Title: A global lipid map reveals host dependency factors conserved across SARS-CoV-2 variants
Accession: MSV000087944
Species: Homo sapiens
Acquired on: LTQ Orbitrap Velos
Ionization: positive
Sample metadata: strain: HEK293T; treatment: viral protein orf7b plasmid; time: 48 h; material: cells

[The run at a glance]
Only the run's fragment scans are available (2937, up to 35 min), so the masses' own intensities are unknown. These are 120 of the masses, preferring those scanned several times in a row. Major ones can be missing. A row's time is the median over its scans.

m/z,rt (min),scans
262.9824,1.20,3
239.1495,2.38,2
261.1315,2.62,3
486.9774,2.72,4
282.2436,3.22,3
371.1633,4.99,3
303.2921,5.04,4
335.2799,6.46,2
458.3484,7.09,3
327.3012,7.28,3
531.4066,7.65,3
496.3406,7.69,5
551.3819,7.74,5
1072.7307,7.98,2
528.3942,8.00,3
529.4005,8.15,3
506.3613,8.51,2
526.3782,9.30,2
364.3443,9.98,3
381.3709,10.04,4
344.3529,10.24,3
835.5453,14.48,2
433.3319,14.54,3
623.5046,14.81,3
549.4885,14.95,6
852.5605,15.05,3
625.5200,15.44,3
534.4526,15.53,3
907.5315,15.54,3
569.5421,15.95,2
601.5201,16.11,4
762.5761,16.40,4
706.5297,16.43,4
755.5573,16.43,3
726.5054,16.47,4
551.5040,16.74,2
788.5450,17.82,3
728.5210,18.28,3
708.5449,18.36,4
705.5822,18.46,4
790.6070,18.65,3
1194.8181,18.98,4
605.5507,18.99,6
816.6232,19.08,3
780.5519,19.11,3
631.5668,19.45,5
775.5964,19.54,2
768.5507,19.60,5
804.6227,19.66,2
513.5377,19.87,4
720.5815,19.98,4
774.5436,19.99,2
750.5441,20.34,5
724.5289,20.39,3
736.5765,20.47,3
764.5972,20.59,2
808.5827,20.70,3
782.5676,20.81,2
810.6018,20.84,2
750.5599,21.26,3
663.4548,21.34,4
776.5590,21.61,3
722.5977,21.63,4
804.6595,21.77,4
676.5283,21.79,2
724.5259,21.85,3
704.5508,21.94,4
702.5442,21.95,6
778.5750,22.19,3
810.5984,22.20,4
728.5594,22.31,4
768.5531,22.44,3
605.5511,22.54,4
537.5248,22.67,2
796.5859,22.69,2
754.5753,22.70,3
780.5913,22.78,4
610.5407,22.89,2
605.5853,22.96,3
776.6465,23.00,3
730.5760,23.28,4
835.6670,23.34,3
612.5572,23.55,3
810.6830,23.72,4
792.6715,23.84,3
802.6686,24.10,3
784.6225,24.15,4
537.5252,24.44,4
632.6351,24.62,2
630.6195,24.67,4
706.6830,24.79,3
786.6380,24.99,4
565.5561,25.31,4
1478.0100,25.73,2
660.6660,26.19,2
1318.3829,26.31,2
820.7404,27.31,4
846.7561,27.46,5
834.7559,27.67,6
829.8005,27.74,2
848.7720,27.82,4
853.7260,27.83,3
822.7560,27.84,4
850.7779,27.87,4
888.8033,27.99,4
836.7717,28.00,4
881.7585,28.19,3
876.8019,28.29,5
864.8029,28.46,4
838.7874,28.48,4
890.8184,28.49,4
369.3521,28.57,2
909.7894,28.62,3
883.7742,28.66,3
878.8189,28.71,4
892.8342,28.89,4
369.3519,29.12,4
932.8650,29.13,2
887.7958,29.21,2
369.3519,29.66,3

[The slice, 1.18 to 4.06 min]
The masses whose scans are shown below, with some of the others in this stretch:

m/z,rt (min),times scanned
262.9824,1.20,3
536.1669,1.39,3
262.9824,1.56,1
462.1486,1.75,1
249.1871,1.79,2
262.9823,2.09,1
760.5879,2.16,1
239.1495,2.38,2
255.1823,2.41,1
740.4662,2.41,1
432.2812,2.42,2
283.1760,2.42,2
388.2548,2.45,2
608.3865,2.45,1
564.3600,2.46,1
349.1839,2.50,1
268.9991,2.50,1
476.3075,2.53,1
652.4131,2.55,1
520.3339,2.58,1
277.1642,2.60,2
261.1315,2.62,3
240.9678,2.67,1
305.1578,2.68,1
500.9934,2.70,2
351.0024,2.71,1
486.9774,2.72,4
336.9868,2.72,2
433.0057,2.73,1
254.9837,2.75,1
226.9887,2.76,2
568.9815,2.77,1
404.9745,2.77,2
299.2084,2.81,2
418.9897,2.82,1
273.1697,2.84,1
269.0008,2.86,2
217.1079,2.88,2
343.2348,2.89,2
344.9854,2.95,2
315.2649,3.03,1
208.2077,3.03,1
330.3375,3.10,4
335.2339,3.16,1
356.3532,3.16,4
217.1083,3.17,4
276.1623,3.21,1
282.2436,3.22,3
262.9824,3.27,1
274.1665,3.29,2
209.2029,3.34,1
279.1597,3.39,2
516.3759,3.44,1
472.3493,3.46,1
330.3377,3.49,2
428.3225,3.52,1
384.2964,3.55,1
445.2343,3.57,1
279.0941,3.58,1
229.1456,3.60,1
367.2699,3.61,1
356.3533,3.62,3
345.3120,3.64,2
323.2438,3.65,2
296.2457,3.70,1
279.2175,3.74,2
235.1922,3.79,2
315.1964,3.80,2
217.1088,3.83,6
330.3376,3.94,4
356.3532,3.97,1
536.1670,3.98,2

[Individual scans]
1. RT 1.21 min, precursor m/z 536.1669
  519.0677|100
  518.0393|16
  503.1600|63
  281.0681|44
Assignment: Reads as siloxane background ion. A better scan would help confirm this. (p = 0.93)

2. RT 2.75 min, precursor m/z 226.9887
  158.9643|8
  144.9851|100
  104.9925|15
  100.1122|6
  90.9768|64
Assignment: Reads as inorganic or metal-containing ion. (p = 0.80)

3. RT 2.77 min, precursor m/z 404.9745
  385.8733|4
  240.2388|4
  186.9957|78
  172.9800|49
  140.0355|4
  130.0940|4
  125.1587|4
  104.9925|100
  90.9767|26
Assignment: Likely salt cluster ion: C8H9O8F3Na5+. (p = 0.94)

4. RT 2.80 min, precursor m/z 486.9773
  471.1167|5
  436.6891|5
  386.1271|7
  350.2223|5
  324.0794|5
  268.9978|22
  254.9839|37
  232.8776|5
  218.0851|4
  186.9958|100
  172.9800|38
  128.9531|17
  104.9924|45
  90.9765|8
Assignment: Likely salt cluster ion: C10H12O10F3Na6+. (p = 0.77)

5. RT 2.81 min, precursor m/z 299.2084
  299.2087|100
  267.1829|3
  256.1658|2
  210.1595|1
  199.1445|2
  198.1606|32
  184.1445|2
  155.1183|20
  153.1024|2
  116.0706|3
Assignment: Neutral losses: CH4O to 267.1829. Tentative formulas, best first: C14H27N4O3+, score 0.57. If right, neutral C14H26N4O3, [M+H]+. Assuming C14H27N4O3+: fragments: 267.1829 C13H23N4O2+, 256.1658 C12H22N3O3+, 210.1595 C11H20N3O+, 199.1445 C10H19N2O2+, 198.1606 C10H20N3O+, 184.1445 C9H18N3O+, 155.1183 C8H15N2O+, 153.1024 C8H13N2O+, 116.0706 C5H10NO2+.

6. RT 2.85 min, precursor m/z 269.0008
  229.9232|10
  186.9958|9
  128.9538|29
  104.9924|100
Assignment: Likely salt cluster ion: C6H9O6Na4+. (p = 0.97)

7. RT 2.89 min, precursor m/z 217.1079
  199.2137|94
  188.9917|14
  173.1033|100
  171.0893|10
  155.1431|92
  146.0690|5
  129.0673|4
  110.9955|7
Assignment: Best ion formula, uncertain: C10H17O5+. A better scan would help confirm this. Some main peaks are unassigned, so the spectrum may be mixed.

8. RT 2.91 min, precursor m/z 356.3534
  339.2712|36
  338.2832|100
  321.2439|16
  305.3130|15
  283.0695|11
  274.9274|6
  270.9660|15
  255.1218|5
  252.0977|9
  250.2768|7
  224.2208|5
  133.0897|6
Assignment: Best ion formula, uncertain: C22H46NO2+. A better scan would help confirm this. Some main peaks are unassigned, so the spectrum may be mixed.

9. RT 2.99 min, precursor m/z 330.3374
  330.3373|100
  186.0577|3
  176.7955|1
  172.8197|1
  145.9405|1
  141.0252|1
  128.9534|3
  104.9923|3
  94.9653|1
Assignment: Best ion formula, uncertain: C20H44NO2+.

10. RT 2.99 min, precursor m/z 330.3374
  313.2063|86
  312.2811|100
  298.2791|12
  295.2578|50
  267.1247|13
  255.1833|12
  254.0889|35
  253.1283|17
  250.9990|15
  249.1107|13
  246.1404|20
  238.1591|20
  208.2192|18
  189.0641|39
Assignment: Best ion formula, uncertain: C20H44NO2+. Some main peaks are unassigned, so the spectrum may be mixed.

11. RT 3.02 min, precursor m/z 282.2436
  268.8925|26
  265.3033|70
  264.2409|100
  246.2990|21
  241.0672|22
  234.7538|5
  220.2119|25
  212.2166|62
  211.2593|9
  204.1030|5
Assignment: The ion is C17H32NO2+. A better scan would help confirm this. Some main peaks are unassigned, so the spectrum may be mixed.

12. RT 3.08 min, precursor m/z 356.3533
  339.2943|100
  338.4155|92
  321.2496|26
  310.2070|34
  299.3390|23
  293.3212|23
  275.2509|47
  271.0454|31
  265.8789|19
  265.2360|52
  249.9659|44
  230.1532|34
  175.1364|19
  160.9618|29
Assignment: Best ion formula, uncertain: C22H46NO2+. A better scan would help confirm this. Some main peaks are unassigned, so the spectrum may be mixed.

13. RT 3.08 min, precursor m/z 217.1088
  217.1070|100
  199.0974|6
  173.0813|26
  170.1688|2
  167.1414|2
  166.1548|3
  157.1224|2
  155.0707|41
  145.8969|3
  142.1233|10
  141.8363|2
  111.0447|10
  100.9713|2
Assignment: Neutral losses: H2O to 199.0974. Fragments with one fitting formula: 173.0813 C8H13O4+, 157.1224 C9H17O2+, 155.0707 C8H11O3+, 111.0447 C6H7O2+.

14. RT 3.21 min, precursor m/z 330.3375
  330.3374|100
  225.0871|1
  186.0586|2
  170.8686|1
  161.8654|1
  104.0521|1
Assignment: Best ion formula, uncertain: C20H44NO2+.

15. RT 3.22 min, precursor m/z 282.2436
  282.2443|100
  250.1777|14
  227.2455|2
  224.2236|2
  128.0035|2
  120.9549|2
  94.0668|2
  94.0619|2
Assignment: Best ion formula, uncertain: C17H32NO2+. A better scan would help confirm this.

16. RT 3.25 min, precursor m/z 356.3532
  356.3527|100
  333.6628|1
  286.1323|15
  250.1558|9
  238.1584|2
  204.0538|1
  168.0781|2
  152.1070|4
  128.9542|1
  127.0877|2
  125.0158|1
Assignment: Best ion formula, uncertain: C22H46NO2+. A better scan would help confirm this.

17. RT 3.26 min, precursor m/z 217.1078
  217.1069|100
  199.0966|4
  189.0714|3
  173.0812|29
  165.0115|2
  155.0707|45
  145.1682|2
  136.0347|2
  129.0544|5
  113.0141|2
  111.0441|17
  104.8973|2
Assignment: Tentative formulas, best first: C10H17O5+, score 0.84. If right, neutral C10H16O5, [M+H]+. Assuming C10H17O5+: peaks explained: 199.0966 C10H15O4+, 173.0812 C8H13O4+, 155.0707 C8H11O3+, 129.0544 C6H9O3+, 111.0441 C6H7O2+.

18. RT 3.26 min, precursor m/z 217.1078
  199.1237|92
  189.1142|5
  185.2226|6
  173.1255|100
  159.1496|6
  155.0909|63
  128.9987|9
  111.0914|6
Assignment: Fragments with one fitting formula: 111.0914 C6H11N2+.

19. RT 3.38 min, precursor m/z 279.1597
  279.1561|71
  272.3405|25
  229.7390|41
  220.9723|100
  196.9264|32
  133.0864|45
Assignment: Best ion formula, uncertain: C16H23O4+.

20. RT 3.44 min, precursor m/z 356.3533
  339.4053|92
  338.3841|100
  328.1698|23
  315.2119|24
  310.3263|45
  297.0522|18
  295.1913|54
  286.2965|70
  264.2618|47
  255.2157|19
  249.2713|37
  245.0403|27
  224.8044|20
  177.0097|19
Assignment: Best ion formula, uncertain: C22H46NO2+. A better scan would help confirm this. Some main peaks are unassigned, so the spectrum may be mixed.

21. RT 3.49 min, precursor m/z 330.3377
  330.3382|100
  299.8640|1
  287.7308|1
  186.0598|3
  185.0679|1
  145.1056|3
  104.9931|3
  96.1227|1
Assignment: Best ion formula, uncertain: C20H44NO2+. A better scan would help confirm this.

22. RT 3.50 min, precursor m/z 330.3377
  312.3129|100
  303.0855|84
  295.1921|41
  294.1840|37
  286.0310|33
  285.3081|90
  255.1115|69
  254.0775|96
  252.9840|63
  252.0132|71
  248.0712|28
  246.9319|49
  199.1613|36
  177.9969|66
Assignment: Best ion formula, uncertain: C20H44NO2+. A better scan would help confirm this. Some main peaks are unassigned, so the spectrum may be mixed.

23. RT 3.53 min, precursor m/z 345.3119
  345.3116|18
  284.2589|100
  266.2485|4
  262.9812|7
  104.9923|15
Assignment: Best ion formula, uncertain: C19H41N2O3+. (p = 0.54).
Candidates for C19H40N2O3 [M+H]+, with the chance of each:
  C[N+](C)([O-])CCCNC(=O)CCCCCCCCCCCCCO (in silico) (13%)
  something else (87%)
Assigned peaks:
  266.2485 = C17H32NO+
  284.2589 = C17H34NO2+ (C2H7NO lost)
  345.3116 = C19H41N2O3+ (precursor)

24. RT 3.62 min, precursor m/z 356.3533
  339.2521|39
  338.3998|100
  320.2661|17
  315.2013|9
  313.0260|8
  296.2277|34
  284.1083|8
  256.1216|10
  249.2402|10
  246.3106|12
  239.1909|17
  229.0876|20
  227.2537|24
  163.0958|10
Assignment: Best ion formula, uncertain: C22H46NO2+. A better scan would help confirm this. Some main peaks are unassigned, so the spectrum may be mixed.

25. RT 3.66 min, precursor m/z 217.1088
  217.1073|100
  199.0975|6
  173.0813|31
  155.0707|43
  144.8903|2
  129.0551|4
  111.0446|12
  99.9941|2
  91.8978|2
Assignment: Neutral losses: H2O to 199.0975. Fragments with one fitting formula: 173.0813 C8H13O4+, 155.0707 C8H11O3+, 129.0551 C6H9O3+, 111.0446 C6H7O2+.

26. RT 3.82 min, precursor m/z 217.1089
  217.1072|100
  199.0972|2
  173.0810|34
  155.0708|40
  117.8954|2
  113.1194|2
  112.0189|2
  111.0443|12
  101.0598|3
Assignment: Fragments with one fitting formula: 173.0810 C8H13O4+, 155.0708 C8H11O3+, 111.0443 C6H7O2+, 101.0598 C5H9O2+.

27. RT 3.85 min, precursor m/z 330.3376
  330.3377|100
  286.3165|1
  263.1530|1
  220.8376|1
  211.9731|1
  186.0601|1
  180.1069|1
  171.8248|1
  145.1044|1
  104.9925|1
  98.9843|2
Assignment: Best ion formula, uncertain: C20H44NO2+. A better scan would help confirm this.

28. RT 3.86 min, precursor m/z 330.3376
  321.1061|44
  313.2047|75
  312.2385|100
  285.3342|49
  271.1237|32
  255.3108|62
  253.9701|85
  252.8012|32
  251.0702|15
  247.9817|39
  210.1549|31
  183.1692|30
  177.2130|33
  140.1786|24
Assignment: Best ion formula, uncertain: C20H44NO2+. A better scan would help confirm this. Some main peaks are unassigned, so the spectrum may be mixed.

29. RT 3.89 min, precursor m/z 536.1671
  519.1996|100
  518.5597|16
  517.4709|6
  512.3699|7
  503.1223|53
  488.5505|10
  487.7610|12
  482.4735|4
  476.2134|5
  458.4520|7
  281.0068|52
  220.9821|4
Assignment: Reads as siloxane background ion. A better scan would help confirm this. (p = 0.91)

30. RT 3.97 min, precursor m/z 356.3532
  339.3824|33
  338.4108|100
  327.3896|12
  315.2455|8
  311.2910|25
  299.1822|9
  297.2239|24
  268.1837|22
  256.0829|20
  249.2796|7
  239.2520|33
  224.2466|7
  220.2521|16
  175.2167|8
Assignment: Best ion formula, uncertain: C22H46NO2+. A better scan would help confirm this. Some main peaks are unassigned, so the spectrum may be mixed.

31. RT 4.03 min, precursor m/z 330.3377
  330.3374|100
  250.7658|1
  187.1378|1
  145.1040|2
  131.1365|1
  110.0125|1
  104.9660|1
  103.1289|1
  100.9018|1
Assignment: Best ion formula, uncertain: C20H44NO2+. A better scan would help confirm this.

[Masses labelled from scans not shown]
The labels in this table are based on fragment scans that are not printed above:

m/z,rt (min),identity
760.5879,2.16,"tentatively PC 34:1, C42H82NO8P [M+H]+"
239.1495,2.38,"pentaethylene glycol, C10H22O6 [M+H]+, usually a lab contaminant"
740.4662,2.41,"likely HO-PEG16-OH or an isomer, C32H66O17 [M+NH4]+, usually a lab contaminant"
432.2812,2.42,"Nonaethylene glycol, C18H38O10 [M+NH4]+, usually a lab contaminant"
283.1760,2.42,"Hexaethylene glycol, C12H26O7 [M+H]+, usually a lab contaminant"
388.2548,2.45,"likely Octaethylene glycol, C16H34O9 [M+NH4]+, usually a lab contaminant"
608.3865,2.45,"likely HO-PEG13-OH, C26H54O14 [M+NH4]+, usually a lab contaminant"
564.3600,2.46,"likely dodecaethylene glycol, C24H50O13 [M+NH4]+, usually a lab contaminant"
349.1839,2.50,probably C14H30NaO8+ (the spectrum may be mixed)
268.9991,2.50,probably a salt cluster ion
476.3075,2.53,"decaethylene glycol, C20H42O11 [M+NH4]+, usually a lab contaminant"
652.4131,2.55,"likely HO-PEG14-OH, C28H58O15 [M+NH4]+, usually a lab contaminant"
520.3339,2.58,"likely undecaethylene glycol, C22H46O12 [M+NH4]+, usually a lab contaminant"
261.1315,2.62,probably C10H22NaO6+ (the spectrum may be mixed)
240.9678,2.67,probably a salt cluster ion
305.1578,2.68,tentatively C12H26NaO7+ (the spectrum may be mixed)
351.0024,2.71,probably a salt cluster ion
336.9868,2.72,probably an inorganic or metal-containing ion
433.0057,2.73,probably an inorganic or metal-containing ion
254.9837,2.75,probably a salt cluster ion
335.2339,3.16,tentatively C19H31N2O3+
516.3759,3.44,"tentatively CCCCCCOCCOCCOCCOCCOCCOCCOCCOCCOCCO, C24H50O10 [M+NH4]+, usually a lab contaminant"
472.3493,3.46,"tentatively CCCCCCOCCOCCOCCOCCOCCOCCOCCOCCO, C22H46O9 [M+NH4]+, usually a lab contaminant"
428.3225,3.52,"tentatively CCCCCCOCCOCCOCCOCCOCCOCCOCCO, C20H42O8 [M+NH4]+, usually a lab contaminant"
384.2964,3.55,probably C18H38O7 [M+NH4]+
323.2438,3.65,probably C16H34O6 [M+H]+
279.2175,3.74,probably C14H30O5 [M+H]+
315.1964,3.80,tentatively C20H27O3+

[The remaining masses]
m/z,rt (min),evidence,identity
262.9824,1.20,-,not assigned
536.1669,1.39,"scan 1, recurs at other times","probably a siloxane background ion (perhaps background, or a peak's tail)"
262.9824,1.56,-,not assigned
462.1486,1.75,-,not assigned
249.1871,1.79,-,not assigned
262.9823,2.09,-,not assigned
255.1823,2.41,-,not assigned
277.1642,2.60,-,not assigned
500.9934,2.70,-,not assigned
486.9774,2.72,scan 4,probably a salt cluster ion
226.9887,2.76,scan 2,probably an inorganic or metal-containing ion
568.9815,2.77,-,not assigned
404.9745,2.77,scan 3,probably a salt cluster ion
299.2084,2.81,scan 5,not assigned
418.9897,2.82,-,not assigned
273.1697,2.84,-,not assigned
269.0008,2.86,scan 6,probably a salt cluster ion
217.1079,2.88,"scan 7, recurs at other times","tentatively C10H17O5+ (the spectrum may be mixed) (perhaps background, or a peak's tail)"
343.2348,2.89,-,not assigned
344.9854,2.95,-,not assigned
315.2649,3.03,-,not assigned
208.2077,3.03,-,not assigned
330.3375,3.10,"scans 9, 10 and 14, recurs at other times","tentatively C20H44NO2+ (perhaps background, or a peak's tail)"
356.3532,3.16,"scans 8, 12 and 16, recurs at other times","tentatively C22H46NO2+ (the spectrum may be mixed) (perhaps background, or a peak's tail)"
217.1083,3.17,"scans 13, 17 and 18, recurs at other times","not assigned (perhaps background, or a peak's tail)"
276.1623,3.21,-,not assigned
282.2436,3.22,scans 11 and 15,probably C17H32NO2+ (the spectrum may be mixed)
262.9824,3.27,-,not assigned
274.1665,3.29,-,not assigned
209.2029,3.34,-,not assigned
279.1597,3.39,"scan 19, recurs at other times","tentatively C16H23O4+ (perhaps background, or a peak's tail)"
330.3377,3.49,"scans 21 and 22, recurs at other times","tentatively C20H44NO2+ (perhaps background, or a peak's tail)"
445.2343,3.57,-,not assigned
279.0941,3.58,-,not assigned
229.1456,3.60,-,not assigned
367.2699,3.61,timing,probably [M+H]+ of the molecule that gives 384.2964 (C18H38O7)
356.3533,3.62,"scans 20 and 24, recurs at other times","tentatively C22H46NO2+ (the spectrum may be mixed) (perhaps background, or a peak's tail)"
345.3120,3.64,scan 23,tentatively C19H41N2O3+
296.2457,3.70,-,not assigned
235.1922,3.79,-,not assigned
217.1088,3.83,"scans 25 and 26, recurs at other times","not assigned (perhaps background, or a peak's tail)"
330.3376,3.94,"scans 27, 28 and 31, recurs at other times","tentatively C20H44NO2+ (perhaps background, or a peak's tail)"
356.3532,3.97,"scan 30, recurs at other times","tentatively C22H46NO2+ (the spectrum may be mixed) (perhaps background, or a peak's tail)"
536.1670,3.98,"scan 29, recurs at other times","probably a siloxane background ion (perhaps background, or a peak's tail)"

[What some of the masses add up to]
- At 3.55 min, 2 masses probably come from one molecule, C18H38O7: 384.2964 [M+NH4]+ and 367.2699 [M+H]+.